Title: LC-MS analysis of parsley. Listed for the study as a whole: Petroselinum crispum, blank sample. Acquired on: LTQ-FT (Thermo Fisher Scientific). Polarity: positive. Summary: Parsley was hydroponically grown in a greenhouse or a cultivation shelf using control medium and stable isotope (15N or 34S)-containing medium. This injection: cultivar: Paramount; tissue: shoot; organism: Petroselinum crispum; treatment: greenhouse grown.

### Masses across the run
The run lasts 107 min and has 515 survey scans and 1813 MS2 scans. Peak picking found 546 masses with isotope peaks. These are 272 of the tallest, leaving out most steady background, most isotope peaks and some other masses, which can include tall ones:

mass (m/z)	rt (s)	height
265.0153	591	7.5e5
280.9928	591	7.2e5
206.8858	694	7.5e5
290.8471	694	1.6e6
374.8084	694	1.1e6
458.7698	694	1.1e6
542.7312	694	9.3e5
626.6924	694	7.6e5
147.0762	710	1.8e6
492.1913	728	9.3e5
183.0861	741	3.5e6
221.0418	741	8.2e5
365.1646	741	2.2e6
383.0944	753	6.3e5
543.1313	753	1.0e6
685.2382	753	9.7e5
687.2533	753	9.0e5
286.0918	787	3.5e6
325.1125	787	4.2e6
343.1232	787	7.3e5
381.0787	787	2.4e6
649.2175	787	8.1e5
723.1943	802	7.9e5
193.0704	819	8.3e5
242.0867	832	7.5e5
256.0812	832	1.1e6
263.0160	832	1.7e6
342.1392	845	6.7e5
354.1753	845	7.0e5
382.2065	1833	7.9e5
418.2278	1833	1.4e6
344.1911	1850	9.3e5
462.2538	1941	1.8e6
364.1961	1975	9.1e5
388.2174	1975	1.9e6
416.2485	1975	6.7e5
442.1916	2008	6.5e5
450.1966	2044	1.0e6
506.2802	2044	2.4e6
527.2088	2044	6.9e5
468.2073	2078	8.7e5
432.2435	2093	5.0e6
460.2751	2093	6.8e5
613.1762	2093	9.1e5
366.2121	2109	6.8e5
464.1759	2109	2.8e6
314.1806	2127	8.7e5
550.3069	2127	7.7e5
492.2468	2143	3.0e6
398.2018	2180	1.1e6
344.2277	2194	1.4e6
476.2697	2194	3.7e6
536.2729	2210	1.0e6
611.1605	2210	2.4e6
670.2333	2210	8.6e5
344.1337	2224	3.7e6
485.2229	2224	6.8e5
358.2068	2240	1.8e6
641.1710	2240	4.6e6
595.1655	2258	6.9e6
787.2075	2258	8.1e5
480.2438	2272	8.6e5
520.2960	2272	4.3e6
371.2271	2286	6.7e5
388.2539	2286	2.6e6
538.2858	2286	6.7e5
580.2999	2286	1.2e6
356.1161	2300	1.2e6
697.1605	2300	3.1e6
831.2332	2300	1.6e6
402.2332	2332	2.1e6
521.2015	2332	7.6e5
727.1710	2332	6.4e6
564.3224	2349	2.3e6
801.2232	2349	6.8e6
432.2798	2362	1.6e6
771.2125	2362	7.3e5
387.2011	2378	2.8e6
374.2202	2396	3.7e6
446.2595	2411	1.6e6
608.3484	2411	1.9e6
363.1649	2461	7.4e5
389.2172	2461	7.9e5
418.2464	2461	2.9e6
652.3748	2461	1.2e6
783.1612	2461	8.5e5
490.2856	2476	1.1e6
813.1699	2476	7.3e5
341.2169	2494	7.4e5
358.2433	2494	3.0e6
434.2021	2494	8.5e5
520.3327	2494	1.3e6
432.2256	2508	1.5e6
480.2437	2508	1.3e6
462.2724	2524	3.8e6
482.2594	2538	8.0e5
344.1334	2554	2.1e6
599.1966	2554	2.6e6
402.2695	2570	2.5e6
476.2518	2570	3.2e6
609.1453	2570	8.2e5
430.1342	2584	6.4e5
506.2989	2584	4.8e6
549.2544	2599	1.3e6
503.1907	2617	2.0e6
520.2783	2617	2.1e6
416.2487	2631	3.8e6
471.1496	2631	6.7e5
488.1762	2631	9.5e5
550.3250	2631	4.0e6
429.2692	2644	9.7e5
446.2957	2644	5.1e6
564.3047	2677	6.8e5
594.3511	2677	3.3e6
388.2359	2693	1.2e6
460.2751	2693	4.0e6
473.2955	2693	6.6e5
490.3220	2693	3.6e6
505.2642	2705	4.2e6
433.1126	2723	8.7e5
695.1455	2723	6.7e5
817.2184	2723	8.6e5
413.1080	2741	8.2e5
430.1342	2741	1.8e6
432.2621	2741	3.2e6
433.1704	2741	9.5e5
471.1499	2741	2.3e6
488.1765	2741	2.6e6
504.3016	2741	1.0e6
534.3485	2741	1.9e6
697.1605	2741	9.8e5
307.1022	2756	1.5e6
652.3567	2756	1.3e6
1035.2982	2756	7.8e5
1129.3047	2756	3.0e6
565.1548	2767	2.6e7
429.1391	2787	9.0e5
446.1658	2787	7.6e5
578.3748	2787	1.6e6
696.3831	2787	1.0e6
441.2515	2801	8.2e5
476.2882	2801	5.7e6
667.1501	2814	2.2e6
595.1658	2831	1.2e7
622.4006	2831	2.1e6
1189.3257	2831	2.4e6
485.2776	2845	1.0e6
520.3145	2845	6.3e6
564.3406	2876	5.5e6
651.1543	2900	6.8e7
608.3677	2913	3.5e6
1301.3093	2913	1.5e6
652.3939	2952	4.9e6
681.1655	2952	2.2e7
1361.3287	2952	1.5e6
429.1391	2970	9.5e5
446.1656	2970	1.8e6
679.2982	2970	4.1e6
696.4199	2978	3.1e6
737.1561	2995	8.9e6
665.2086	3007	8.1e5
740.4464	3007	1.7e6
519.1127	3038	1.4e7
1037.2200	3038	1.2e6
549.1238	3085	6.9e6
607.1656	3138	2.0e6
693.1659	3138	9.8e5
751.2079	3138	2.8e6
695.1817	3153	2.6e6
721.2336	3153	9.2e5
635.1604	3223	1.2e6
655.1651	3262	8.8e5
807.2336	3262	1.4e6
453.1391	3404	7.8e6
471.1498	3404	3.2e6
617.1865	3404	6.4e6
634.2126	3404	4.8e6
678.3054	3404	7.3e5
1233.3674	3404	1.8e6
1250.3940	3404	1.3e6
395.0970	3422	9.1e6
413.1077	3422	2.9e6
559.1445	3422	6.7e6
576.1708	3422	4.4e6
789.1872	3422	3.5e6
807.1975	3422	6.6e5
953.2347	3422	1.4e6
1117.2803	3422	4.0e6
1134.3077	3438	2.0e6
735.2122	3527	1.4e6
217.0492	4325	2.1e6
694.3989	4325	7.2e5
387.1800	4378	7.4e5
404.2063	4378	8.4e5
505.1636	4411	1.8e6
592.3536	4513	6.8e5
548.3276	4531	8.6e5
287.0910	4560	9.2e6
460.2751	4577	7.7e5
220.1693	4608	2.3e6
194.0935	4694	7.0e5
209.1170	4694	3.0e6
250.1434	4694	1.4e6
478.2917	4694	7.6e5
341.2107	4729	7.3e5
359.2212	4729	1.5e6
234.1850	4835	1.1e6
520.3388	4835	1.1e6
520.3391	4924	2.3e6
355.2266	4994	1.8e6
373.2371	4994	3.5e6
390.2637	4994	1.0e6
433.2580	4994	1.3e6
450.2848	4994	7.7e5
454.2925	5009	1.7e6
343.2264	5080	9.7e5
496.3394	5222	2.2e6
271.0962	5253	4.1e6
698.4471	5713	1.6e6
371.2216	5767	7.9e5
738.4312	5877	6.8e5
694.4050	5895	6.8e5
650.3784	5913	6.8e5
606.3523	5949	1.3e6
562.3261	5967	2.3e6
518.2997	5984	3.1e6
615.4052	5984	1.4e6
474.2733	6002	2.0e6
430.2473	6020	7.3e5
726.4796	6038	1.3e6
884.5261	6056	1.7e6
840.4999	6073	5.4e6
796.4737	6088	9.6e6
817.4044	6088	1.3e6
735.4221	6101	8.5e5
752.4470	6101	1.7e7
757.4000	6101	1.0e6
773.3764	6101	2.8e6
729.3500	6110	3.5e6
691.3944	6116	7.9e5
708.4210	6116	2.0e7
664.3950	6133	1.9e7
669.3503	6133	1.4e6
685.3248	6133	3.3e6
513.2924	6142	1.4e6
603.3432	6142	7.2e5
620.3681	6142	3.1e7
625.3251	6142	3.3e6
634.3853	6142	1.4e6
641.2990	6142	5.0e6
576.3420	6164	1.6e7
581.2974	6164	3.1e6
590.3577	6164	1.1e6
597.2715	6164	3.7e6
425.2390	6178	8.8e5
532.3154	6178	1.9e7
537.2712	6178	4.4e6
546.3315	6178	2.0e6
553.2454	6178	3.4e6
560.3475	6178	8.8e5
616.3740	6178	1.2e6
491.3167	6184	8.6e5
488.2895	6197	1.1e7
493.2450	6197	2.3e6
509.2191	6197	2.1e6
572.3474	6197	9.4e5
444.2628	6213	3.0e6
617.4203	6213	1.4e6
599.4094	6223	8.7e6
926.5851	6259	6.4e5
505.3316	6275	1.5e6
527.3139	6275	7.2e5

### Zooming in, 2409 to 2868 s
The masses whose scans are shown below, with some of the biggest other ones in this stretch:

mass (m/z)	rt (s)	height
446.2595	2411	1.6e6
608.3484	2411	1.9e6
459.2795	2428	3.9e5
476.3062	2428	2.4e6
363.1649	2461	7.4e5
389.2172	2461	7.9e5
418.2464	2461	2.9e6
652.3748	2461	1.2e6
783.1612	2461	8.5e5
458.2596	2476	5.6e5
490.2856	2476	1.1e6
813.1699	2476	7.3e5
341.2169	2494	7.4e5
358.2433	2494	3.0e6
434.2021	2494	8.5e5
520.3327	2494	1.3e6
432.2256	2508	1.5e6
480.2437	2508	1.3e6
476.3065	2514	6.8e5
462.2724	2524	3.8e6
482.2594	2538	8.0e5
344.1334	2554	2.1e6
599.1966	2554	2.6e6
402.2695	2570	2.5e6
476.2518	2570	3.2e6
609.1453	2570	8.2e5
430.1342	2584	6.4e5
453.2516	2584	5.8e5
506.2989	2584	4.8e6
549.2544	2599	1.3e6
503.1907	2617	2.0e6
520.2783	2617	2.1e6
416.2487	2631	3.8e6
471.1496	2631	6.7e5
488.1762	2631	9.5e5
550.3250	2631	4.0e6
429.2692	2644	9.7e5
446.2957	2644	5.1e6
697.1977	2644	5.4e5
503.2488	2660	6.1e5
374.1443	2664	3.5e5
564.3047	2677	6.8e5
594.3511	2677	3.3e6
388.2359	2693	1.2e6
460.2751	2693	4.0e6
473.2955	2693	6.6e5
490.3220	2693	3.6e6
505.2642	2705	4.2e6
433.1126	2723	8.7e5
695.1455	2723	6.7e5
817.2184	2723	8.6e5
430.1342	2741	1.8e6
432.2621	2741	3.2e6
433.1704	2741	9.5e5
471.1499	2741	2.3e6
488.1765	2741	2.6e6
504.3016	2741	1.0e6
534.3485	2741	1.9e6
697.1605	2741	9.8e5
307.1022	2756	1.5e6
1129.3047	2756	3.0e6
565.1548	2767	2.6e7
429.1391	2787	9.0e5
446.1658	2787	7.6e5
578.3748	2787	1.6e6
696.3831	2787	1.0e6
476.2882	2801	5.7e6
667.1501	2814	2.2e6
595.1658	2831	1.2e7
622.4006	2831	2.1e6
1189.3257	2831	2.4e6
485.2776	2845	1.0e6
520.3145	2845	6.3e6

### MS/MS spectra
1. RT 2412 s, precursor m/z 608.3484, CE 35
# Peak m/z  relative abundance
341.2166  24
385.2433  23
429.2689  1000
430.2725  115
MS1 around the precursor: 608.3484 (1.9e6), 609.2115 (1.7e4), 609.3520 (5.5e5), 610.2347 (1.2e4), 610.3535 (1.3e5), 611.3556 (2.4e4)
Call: Formula candidates: C29H56NO8P2+, score 0.46.

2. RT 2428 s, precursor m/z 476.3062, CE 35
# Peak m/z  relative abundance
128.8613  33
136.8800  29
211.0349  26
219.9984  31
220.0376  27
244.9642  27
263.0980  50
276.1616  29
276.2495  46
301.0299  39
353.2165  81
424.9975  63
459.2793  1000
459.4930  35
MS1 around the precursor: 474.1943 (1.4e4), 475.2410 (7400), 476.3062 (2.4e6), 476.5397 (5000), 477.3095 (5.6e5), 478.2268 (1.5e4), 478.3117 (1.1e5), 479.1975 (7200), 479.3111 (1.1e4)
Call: Mass differences fit NH3 to 459.2793.

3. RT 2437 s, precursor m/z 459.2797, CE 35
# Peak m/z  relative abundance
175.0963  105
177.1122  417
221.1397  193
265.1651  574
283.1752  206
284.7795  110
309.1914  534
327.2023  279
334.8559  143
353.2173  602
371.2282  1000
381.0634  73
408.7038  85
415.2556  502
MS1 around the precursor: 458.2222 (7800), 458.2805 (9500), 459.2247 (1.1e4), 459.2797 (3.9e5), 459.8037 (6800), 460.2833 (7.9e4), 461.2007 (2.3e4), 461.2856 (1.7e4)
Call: Tentatively decaethylene glycol, OCCOCCOCCOCCOCCOCCOCCOCCOCCOCCO (C20H42O11, [M+H]+). Confidence 0.68.
Peak assignments: 175.0963 C8H15O4+ | 177.1122 C8H17O4+ | 265.1651 C12H25O6+ | 283.1752 C12H27O7+ | 309.1914 C14H29O7+ | 327.2023 C14H31O8+ | 353.2173 C16H33O8+ | 371.2282 C16H35O9+ loss of C4H8O2 | 415.2556 C18H39O10+ loss of C2H4O
Chance of each structure for C20H42O11 [M+H]+: decaethylene glycol, OCCOCCOCCOCCOCCOCCOCCOCCOCCOCCO, p=0.68 | none of these, p=0.32

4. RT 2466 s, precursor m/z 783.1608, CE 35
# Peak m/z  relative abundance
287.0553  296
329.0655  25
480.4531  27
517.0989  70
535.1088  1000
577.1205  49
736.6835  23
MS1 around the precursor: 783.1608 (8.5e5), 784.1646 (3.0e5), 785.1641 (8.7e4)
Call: C33H35O22+; most likely C33H34O22 as [M+H]+. No structure assigned. Confidence 0.76.
Peak assignments: 287.0553 C15H11O6+ | 517.0989 C24H21O13+ | 535.1088 C24H23O14+ | 577.1205 C26H25O15+
Chance of each structure: O=C(O)CC(=O)OCC1OC(Oc2cc(O)c3c(=O)cc(-c4ccc(O)c(OC5OC(COC(=O)CC(=O)O)C(O)C(O)C5O)c4)oc3c2)C(O)C(O)C1O as [M+H]+ (in silico), p=0.10 | O=C(O)CC(=O)OCC1OC(Oc2cc3c(OC4OC(COC(=O)CC(=O)O)C(O)C(O)C4O)cc(O)cc3[o+]c2-c2ccc(O)c(O)c2)C(O)C(O)C1O as [M]+, p=0.08 | none of these, p=0.82

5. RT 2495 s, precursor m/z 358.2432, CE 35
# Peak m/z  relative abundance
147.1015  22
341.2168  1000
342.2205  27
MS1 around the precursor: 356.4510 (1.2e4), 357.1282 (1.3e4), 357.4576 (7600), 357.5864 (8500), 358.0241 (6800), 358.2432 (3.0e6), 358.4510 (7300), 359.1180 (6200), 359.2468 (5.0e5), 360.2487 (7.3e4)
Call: Composition C15H36NO8+; not identified further. Another ion of the same compound would help confirm this. Confidence 0.93.
Peak assignments: 341.2168 C15H33O8+ loss of NH3

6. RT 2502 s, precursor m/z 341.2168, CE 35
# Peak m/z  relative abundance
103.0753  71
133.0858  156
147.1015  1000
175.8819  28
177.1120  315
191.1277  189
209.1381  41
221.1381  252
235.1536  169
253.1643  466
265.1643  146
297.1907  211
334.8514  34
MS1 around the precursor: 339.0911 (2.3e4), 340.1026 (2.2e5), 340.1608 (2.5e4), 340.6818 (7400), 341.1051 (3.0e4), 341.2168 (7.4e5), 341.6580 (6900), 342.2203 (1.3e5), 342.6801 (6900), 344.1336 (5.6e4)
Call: C15H33O8+; most likely C15H32O8 as [M+H]+. No structure assigned. Confidence 0.97.
Peak assignments: 103.0753 C5H11O2+ | 133.0858 C6H13O3+ | 147.1015 C7H15O3+ | 177.1120 C8H17O4+ | 191.1277 C9H19O4+ | 209.1381 C9H21O5+ | 221.1381 C10H21O5+ | 235.1536 C11H23O5+ | 253.1643 C11H25O6+ loss of C4H8O2 | 265.1643 C12H25O6+ loss of C3H8O2 | 297.1907 C13H29O7+ loss of C2H4O
Chance of each structure for C15H32O8 [M+H]+: COCCOCCOCCOCCOCCOCCOCCO, p=0.49 | none of these, p=0.51

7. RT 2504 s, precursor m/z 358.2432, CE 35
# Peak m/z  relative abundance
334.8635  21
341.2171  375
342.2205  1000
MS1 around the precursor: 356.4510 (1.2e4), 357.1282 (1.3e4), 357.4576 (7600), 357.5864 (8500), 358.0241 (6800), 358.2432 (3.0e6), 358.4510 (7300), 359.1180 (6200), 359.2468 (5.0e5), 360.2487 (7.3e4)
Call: Elutes with scan 6, and the two masses fit one molecule, C15H32O8, as [M+H]+ there and [M+NH4]+ here. The ion is then C15H36NO8+.

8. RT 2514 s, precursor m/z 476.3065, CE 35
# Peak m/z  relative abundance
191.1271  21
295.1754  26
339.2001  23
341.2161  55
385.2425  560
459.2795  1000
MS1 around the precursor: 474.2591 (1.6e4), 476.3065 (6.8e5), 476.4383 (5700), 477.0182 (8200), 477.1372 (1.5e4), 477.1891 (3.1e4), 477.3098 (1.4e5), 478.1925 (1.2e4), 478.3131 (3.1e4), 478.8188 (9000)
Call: Mass differences fit NH3 to 459.2795, C3H9NO2 to 385.2425.

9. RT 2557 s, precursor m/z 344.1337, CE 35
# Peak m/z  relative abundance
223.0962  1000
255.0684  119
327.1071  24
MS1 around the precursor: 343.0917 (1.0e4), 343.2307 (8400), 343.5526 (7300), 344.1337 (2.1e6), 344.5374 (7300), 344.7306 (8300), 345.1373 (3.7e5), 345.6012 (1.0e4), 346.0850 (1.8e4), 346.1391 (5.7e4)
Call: Composition C15H22NO8+; not identified further. Confidence 0.99.
Peak assignments: 223.0962 C12H15O4+

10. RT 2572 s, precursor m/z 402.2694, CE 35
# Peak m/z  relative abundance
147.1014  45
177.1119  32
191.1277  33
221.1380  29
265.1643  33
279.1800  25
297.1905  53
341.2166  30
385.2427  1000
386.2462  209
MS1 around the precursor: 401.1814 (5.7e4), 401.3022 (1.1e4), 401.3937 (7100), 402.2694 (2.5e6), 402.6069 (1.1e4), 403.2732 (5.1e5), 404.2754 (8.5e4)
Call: Tentatively COCCOCCOCCOCCOCCOCCOCCOCCO (C17H36O9, [M+NH4]+). Confidence 0.51.
Peak assignments: 147.1014 C7H15O3+ | 297.1905 C13H29O7+ | 385.2427 C17H37O9+ loss of NH3
Chance of each structure for C17H36O9 [M+NH4]+: COCCOCCOCCOCCOCCOCCOCCOCCO, p=0.51 | none of these, p=0.49

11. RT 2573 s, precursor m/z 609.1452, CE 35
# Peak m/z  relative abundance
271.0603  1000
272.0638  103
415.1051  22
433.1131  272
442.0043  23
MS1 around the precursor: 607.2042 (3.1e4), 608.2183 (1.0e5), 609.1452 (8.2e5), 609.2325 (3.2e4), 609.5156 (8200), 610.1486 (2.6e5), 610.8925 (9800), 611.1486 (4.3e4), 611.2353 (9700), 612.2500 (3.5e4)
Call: C27H29O16+; most likely C27H28O16 as [M+H]+. No structure assigned. Confidence 0.97.
Peak assignments: 271.0603 C15H11O5+ | 433.1131 C21H21O10+
Chance of each structure for C27H28O16 [M+H]+: O=C(O)C1OC(Oc2cc(O)c3c(=O)cc(-c4ccc(OC5OC(CO)C(O)C(O)C5O)cc4)oc3c2)C(O)C(O)C1O (in silico), p=0.10 | O=C(O)C1OC(Oc2ccc(-c3cc(=O)c4c(O)cc(OC5OC(CO)C(O)C(O)C5O)cc4o3)cc2)C(O)C(O)C1O (in silico), p=0.06 | none of these, p=0.84

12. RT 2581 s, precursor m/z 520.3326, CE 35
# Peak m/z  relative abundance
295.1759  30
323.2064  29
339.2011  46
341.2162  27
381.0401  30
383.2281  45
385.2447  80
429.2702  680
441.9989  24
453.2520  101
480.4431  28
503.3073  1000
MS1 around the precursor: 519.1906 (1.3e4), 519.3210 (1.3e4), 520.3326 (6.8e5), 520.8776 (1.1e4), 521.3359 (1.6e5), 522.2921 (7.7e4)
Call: Mass differences fit NH3 to 503.3073, C3H9NO2 to 429.2702.

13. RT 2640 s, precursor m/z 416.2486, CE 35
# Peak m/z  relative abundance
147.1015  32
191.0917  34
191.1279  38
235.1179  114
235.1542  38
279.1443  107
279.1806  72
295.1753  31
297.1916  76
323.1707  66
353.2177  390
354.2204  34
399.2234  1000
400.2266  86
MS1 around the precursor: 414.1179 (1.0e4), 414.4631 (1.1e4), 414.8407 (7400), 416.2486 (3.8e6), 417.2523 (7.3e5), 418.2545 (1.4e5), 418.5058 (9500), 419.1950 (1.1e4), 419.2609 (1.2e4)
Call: Mass differences fit NH3 to 399.2234. Formula candidates: C17H38NO10+, score 0.89. The first would be C17H34O10 as [M+NH4]+. Assuming C17H38NO10+: fragment formulas: 399.2234 C17H35O10+, 353.2177 C16H33O8+, 323.1707 C14H27O8+, 297.1916 C13H29O7+, 279.1806 C13H27O6+.

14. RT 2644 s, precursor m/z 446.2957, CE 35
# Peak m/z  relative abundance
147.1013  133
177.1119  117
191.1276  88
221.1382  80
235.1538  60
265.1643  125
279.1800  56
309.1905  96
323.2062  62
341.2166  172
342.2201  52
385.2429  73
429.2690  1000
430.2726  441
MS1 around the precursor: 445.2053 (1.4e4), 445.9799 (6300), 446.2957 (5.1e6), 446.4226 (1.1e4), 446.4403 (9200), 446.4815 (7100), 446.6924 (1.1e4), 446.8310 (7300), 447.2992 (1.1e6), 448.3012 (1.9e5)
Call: Tentative composition C19H44NO10+. Another ion of the same compound would help confirm this. Confidence 0.81.
Peak assignments: 147.1013 C7H15O3+ | 177.1119 C8H17O4+ | 191.1276 C9H19O4+ | 221.1382 C10H21O5+ | 235.1538 C11H23O5+ | 341.2166 C15H33O8+ | 385.2429 C17H37O9+ loss of C2H7NO | 429.2690 C19H41O10+ loss of NH3

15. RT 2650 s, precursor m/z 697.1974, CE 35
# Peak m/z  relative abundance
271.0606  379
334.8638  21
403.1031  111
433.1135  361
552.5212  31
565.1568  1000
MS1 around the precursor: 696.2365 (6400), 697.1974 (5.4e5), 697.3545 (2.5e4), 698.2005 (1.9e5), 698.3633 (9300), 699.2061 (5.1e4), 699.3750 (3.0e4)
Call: C31H37O18+; most likely C31H36O18 as [M+H]+. No structure assigned. Confidence 0.96.
Peak assignments: 271.0606 C15H11O5+ | 403.1031 C20H19O9+ | 433.1135 C21H21O10+ | 565.1568 C26H29O14+

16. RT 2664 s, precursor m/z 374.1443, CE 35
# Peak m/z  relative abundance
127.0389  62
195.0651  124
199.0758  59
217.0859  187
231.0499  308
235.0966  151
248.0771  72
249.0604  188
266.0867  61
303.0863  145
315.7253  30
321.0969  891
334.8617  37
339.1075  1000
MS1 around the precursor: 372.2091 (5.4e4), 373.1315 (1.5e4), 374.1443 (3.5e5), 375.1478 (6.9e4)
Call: C16H24NO9+; most likely C16H20O9 as [M+NH4]+. No structure assigned. Confidence 0.95.
Peak assignments: 127.0389 C6H7O3+ | 195.0651 C10H11O4+ | 199.0758 C13H11O2+ | 217.0859 C13H13O3+ | 231.0499 C9H11O7+ | 235.0966 C13H15O4+ | 248.0771 C9H14NO7+ | 249.0604 C9H13O8+ | 266.0867 C9H16NO8+ | 303.0863 C16H15O6+ | 321.0969 C16H17O7+ loss of 2 H2O + NH3 | 339.1075 C16H19O8+ loss of H2O + NH3

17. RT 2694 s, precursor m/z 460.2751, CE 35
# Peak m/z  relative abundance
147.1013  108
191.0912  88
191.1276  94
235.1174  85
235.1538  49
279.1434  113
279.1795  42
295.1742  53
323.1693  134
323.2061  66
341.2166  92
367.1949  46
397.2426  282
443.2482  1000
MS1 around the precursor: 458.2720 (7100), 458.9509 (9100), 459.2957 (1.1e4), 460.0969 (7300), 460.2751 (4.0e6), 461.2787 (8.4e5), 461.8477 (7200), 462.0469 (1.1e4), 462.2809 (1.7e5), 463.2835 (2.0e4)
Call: Mass differences fit NH3 to 443.2482. Formula candidates: C19H42NO11+, score 0.88. The first would be C19H38O11 as [M+NH4]+. Assuming C19H42NO11+: assigned product ions: 443.2482 C19H39O11+, 397.2426 C18H37O9+, 367.1949 C16H31O9+, 341.2166 C15H33O8+, 323.2061 C15H31O7+, 295.1742 C13H27O7+, 279.1795 C13H27O6+, 235.1538 C11H23O5+, 235.1174 C10H19O6+, 191.1276 C9H19O4+, 191.0912 C8H15O5+, 147.1013 C7H15O3+.

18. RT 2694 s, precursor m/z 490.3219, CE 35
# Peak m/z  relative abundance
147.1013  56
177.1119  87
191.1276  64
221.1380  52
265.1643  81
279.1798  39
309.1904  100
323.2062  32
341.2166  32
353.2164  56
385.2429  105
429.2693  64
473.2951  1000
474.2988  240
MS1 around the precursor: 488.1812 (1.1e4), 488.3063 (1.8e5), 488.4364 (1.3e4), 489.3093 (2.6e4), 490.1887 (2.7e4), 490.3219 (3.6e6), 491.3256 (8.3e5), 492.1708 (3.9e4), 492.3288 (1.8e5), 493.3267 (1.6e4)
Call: Tentative composition C21H48NO11+. Another ion of the same compound would help confirm this. Confidence 0.53.
Peak assignments: 147.1013 C7H15O3+ | 177.1119 C8H17O4+ | 191.1276 C9H19O4+ | 221.1380 C10H21O5+ | 265.1643 C12H25O6+ | 385.2429 C17H37O9+ | 429.2693 C19H41O10+ loss of C2H7NO | 473.2951 C21H45O11+ loss of NH3

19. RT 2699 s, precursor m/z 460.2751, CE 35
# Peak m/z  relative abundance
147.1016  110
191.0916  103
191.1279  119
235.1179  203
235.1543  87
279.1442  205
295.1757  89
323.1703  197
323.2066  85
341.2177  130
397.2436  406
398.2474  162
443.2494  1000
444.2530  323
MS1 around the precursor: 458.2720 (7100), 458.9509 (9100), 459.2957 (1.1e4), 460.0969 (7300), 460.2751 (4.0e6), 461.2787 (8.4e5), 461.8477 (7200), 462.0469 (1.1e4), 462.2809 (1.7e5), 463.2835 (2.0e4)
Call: Mass differences fit NH3 to 443.2494.

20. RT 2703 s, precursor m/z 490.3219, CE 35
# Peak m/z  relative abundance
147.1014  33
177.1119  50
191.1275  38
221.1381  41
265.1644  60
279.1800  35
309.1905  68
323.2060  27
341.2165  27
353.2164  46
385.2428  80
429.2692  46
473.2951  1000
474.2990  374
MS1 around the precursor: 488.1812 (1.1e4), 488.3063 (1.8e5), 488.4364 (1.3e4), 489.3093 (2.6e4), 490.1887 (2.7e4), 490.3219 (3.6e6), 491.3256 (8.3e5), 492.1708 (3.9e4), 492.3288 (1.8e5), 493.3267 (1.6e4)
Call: Tentative composition C21H48NO11+. Another ion of the same compound would help confirm this. Confidence 0.62.
Peak assignments: 177.1119 C8H17O4+ | 221.1381 C10H21O5+ | 265.1644 C12H25O6+ | 385.2428 C17H37O9+ | 429.2692 C19H41O10+ loss of C2H7NO | 473.2951 C21H45O11+ loss of NH3

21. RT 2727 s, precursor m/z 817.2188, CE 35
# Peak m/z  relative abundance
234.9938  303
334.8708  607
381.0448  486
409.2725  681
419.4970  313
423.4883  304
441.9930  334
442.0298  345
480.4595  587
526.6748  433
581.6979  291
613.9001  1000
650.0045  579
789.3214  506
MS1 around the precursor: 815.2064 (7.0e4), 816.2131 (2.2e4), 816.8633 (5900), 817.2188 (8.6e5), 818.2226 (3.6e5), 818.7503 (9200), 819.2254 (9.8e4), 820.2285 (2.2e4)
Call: Tentative composition C38H41O20+. Some main peaks are unassigned, so the spectrum may be mixed.

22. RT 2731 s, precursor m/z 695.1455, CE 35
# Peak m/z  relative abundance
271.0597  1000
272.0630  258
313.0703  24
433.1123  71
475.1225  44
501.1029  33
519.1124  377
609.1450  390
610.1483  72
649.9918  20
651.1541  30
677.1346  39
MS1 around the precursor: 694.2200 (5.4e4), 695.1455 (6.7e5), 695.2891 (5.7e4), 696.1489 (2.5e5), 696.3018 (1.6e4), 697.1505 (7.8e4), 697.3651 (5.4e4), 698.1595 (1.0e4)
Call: Tentatively Apigenin 7-glucuronide-4'-(6''-malonylglucoside), O=C(O)CC(=O)OCC1OC(Oc2ccc(-c3cc(=O)c4c(O)cc(OC5OC(C(=O)O)C(O)C(O)C5O)cc4o3)cc2)C(O)C(O)C1O or a related isomer (C30H30O19, [M+H]+). Confidence 0.52.
Peak assignments: 271.0597 C15H11O5+ | 433.1123 C21H21O10+ | 475.1225 C23H23O11+ | 519.1124 C24H23O13+ | 609.1450 C27H29O16+ loss of C3H2O3

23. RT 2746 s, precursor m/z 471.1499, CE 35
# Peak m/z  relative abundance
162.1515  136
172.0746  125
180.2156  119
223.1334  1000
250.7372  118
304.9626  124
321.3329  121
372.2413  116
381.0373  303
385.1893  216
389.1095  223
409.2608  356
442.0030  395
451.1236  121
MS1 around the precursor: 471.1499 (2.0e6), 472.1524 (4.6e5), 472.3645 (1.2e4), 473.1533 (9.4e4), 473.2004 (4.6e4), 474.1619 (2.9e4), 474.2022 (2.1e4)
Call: Tentative composition C21H27O12+. Some main peaks are unassigned, so the spectrum may be mixed.

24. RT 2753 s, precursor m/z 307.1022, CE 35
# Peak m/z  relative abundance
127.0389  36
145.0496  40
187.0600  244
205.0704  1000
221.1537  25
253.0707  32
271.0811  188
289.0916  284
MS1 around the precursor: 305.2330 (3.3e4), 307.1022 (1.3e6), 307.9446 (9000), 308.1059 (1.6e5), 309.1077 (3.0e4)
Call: Composition C12H19O9+; not identified further. Confidence 0.97.
Peak assignments: 145.0496 C6H9O4+ | 187.0600 C8H11O5+ | 205.0704 C8H13O6+ | 271.0811 C12H15O7+ loss of 2 H2O | 289.0916 C12H17O8+ loss of H2O

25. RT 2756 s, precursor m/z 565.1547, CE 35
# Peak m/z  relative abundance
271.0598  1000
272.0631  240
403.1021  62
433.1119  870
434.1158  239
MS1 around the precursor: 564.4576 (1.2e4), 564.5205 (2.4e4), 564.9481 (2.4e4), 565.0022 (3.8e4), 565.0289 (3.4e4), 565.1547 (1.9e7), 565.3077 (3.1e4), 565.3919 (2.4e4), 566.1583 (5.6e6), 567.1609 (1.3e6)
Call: Composition C26H29O14+; not identified further. Confidence 1.00.
Peak assignments: 271.0598 C15H11O5+ | 403.1021 C20H19O9+ | 433.1119 C21H21O10+

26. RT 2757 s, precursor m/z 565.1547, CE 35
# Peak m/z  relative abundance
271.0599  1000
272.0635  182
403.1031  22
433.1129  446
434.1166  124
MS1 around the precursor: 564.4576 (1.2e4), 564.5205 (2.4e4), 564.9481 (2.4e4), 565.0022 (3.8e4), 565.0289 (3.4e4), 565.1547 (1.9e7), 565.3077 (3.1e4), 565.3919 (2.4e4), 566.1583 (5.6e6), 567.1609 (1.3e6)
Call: Composition C26H29O14+; not identified further. Confidence 1.00.
Peak assignments: 271.0599 C15H11O5+ | 433.1129 C21H21O10+

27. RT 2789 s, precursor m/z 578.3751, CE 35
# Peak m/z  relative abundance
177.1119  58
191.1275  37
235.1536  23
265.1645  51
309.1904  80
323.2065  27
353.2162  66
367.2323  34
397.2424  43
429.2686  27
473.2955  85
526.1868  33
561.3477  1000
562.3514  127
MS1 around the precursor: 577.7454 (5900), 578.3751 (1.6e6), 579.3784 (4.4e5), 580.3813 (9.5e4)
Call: Mass differences fit NH3 to 561.3477.

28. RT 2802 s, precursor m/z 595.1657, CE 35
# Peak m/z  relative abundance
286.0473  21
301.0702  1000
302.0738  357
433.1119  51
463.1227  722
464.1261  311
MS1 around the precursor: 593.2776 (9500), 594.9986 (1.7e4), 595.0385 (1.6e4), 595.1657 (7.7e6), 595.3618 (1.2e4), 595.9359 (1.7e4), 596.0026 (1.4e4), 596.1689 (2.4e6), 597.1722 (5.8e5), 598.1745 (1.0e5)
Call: Composition C27H31O15+; not identified further. Confidence 1.00.
Peak assignments: 301.0702 C16H13O6+ | 433.1119 C21H21O10+ | 463.1227 C22H23O11+

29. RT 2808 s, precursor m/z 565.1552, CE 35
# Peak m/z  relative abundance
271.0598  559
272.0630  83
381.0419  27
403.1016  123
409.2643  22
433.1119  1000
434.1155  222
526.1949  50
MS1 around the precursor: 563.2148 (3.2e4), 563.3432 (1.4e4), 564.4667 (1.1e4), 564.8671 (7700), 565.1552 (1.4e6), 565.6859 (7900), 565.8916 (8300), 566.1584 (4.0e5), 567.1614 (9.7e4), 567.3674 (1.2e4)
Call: Composition C26H29O14+; not identified further. Confidence 1.00.
Peak assignments: 271.0598 C15H11O5+ | 403.1016 C20H19O9+ | 433.1119 C21H21O10+

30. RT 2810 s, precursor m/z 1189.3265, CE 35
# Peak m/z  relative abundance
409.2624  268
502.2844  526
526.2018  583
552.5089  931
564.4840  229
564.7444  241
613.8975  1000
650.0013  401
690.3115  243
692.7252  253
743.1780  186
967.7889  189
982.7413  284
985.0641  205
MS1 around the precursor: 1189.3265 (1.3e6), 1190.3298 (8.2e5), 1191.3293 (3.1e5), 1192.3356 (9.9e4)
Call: Tentative composition C54H61O30+. This scan alone may not settle the call. Some main peaks are unassigned, so the spectrum may be mixed.

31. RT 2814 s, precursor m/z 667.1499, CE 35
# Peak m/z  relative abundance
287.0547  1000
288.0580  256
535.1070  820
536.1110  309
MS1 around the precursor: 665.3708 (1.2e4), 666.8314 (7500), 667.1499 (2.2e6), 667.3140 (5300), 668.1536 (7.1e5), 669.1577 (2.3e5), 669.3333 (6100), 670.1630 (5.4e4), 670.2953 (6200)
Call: Composition C29H31O18+; not identified further. Confidence 0.99.
Peak assignments: 287.0547 C15H11O6+ | 535.1070 C24H23O14+

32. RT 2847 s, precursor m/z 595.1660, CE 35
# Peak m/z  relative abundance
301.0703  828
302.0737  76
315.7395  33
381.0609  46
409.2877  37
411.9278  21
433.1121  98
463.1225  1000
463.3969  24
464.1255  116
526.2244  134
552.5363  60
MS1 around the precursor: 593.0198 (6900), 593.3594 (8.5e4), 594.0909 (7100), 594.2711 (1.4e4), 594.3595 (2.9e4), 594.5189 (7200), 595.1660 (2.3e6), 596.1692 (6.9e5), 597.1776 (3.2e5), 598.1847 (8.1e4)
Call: Tentative composition C27H31O15+. This scan alone may not settle the call. Confidence 0.83.
Peak assignments: 301.0703 C16H13O6+ | 433.1121 C21H21O10+ | 463.1225 C22H23O11+
Chance of each structure: Cyanidin-3-O-rutinoside, CC1OC(OCC2OC(Oc3cc4c(O)cc(O)cc4[o+]c3-c3ccc(O)c(O)c3)C(O)C(O)C2O)C(O)C(O)C1O as [M]+, p=0.13 | CC1OC(OCC2OC(Oc3c(-c4ccc(O)c(O)c4)oc4cc(O)cc(O)c4c3=O)CC(O)C2O)C(O)C(O)C1O as [M+H]+, p=0.03 | kaempferol-3-O-rutinoside, CC1OC(OCC2OC(Oc3c(-c4ccc(O)cc4)oc4cc(O)cc(O)c4c3=O)C(O)C(O)C2O)C(O)C(O)C1O as [M+H]+, p=0.03 | CC1OC(OCC2OC(Oc3c(-c4ccc(O)c(O)c4)oc4cc(O)cc(O)c4c3=O)C(O)C(O)C2O)C(O)CC1O as [M+H]+, p=0.03 | none of these, p=0.78

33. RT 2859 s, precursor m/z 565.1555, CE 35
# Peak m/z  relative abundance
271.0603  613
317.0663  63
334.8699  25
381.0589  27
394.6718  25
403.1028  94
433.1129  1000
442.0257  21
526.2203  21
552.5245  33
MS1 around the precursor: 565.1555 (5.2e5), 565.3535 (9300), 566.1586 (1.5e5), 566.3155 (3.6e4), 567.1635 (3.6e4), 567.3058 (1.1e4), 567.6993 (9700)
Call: Tentatively Ambocin, O=c1c(-c2ccc(O)cc2)coc2cc(OC3OC(COC4OCC(O)(CO)C4O)C(O)C(O)C3O)cc(O)c12 or a related isomer (C26H28O14, [M+H]+). Confidence 0.64.
Peak assignments: 271.0603 C15H11O5+ | 317.0663 C16H13O7+ | 403.1028 C20H19O9+ | 433.1129 C21H21O10+

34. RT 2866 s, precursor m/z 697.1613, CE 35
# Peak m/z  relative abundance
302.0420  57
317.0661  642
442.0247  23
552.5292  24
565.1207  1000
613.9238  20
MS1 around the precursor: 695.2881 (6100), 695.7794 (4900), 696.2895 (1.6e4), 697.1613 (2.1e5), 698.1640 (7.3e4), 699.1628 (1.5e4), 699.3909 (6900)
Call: Composition C30H33O19+; not identified further. Confidence 0.99.
Peak assignments: 317.0661 C16H13O7+ | 565.1207 C25H25O15+

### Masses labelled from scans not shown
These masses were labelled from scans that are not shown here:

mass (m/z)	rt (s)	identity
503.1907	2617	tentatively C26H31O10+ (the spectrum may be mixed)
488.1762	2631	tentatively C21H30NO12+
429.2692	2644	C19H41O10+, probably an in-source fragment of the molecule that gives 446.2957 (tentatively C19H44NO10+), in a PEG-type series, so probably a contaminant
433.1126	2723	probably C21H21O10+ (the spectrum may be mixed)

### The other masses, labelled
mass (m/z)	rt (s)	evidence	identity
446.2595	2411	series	probably a PEG-type polymer or detergent, in a series 44.026 Da apart in neutral mass
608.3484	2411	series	probably a PEG-type polymer or detergent, in a series 44.026 Da apart in neutral mass
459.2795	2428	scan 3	tentatively decaethylene glycol, C20H42O11 [M+H]+, usually a lab contaminant
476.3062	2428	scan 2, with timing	probably [M+NH4]+ of the molecule that gives 459.2795 (tentatively decaethylene glycol), usually a lab contaminant
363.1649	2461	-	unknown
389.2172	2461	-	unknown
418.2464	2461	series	probably a PEG-type polymer or detergent, in a series 44.026 Da apart in neutral mass
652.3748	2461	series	probably a PEG-type polymer or detergent, in a series 44.026 Da apart in neutral mass
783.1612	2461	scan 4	probably C33H34O22 [M+H]+
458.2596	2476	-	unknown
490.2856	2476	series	probably a PEG-type polymer or detergent, in a series 44.026 Da apart in neutral mass
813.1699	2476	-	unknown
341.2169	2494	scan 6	probably C15H32O8 [M+H]+
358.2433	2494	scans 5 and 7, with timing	probably [M+NH4]+ of the molecule that gives 341.2169 (C15H32O8)
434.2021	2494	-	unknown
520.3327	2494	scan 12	unknown
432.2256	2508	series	probably a PEG-type polymer or detergent, in a series 44.026 Da apart in neutral mass
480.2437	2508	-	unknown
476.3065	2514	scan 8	unknown
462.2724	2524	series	probably a PEG-type polymer or detergent, in a series 44.026 Da apart in neutral mass
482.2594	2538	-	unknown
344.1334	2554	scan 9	C15H22NO8+
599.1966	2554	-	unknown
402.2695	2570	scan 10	tentatively COCCOCCOCCOCCOCCOCCOCCOCCO, C17H36O9 [M+NH4]+, usually a lab contaminant
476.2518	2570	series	probably a PEG-type polymer or detergent, in a series 44.026 Da apart in neutral mass
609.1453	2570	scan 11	probably C27H28O16 [M+H]+
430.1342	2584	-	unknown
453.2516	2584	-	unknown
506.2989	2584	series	probably a PEG-type polymer or detergent, in a series 44.026 Da apart in neutral mass
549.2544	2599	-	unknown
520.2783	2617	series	probably a PEG-type polymer or detergent, in a series 44.026 Da apart in neutral mass
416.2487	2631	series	probably a PEG-type polymer or detergent, in a series 44.026 Da apart in neutral mass
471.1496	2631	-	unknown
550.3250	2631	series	probably a PEG-type polymer or detergent, in a series 44.026 Da apart in neutral mass
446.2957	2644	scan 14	tentatively C19H44NO10+, in a PEG-type series, so probably a contaminant
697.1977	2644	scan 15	probably C31H36O18 [M+H]+
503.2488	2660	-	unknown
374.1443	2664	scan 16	probably C16H20O9 [M+NH4]+
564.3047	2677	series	probably a PEG-type polymer or detergent, in a series 44.026 Da apart in neutral mass
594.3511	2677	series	probably a PEG-type polymer or detergent, in a series 44.026 Da apart in neutral mass
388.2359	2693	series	probably a PEG-type polymer or detergent, in a series 44.026 Da apart in neutral mass
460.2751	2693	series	probably a PEG-type polymer or detergent, in a series 44.026 Da apart in neutral mass
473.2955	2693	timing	probably an in-source fragment of the molecule that gives 490.3220 (tentatively C21H48NO11+), in a PEG-type series, so probably a contaminant
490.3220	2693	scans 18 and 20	tentatively C21H48NO11+, in a PEG-type series, so probably a contaminant
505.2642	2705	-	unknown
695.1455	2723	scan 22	tentatively Apigenin 7-glucuronide-4'-(6''-malonylglucoside) or an isomer, C30H30O19 [M+H]+
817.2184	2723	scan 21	tentatively C38H41O20+ (the spectrum may be mixed)
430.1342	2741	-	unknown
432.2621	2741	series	probably a PEG-type polymer or detergent, in a series 44.026 Da apart in neutral mass
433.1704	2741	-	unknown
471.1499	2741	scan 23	tentatively C21H27O12+ (the spectrum may be mixed)
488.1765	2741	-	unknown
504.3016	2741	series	probably a PEG-type polymer or detergent, in a series 44.026 Da apart in neutral mass
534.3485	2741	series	probably a PEG-type polymer or detergent, in a series 44.026 Da apart in neutral mass
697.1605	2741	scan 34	C30H33O19+
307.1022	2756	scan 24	C12H19O9+
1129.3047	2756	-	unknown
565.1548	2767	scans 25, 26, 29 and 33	tentatively Ambocin or an isomer, C26H28O14 [M+H]+
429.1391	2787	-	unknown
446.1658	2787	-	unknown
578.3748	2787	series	probably a PEG-type polymer or detergent, in a series 44.026 Da apart in neutral mass
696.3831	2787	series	probably a PEG-type polymer or detergent, in a series 44.026 Da apart in neutral mass
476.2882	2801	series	probably a PEG-type polymer or detergent, in a series 44.026 Da apart in neutral mass
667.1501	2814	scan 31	C29H31O18+
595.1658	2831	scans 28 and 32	C27H31O15+
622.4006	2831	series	probably a PEG-type polymer or detergent, in a series 44.026 Da apart in neutral mass
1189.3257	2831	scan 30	tentatively C54H61O30+ (the spectrum may be mixed)
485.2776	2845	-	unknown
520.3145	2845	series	probably a PEG-type polymer or detergent, in a series 44.026 Da apart in neutral mass

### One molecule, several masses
- At 2428 s, 2 masses probably come from one molecule, tentatively decaethylene glycol (C20H42O11), usually a lab contaminant: 459.2795 [M+H]+ and 476.3062 [M+NH4]+.
- At 2494 s, 2 masses probably come from one molecule, C15H32O8: 341.2169 [M+H]+ and 358.2433 [M+NH4]+.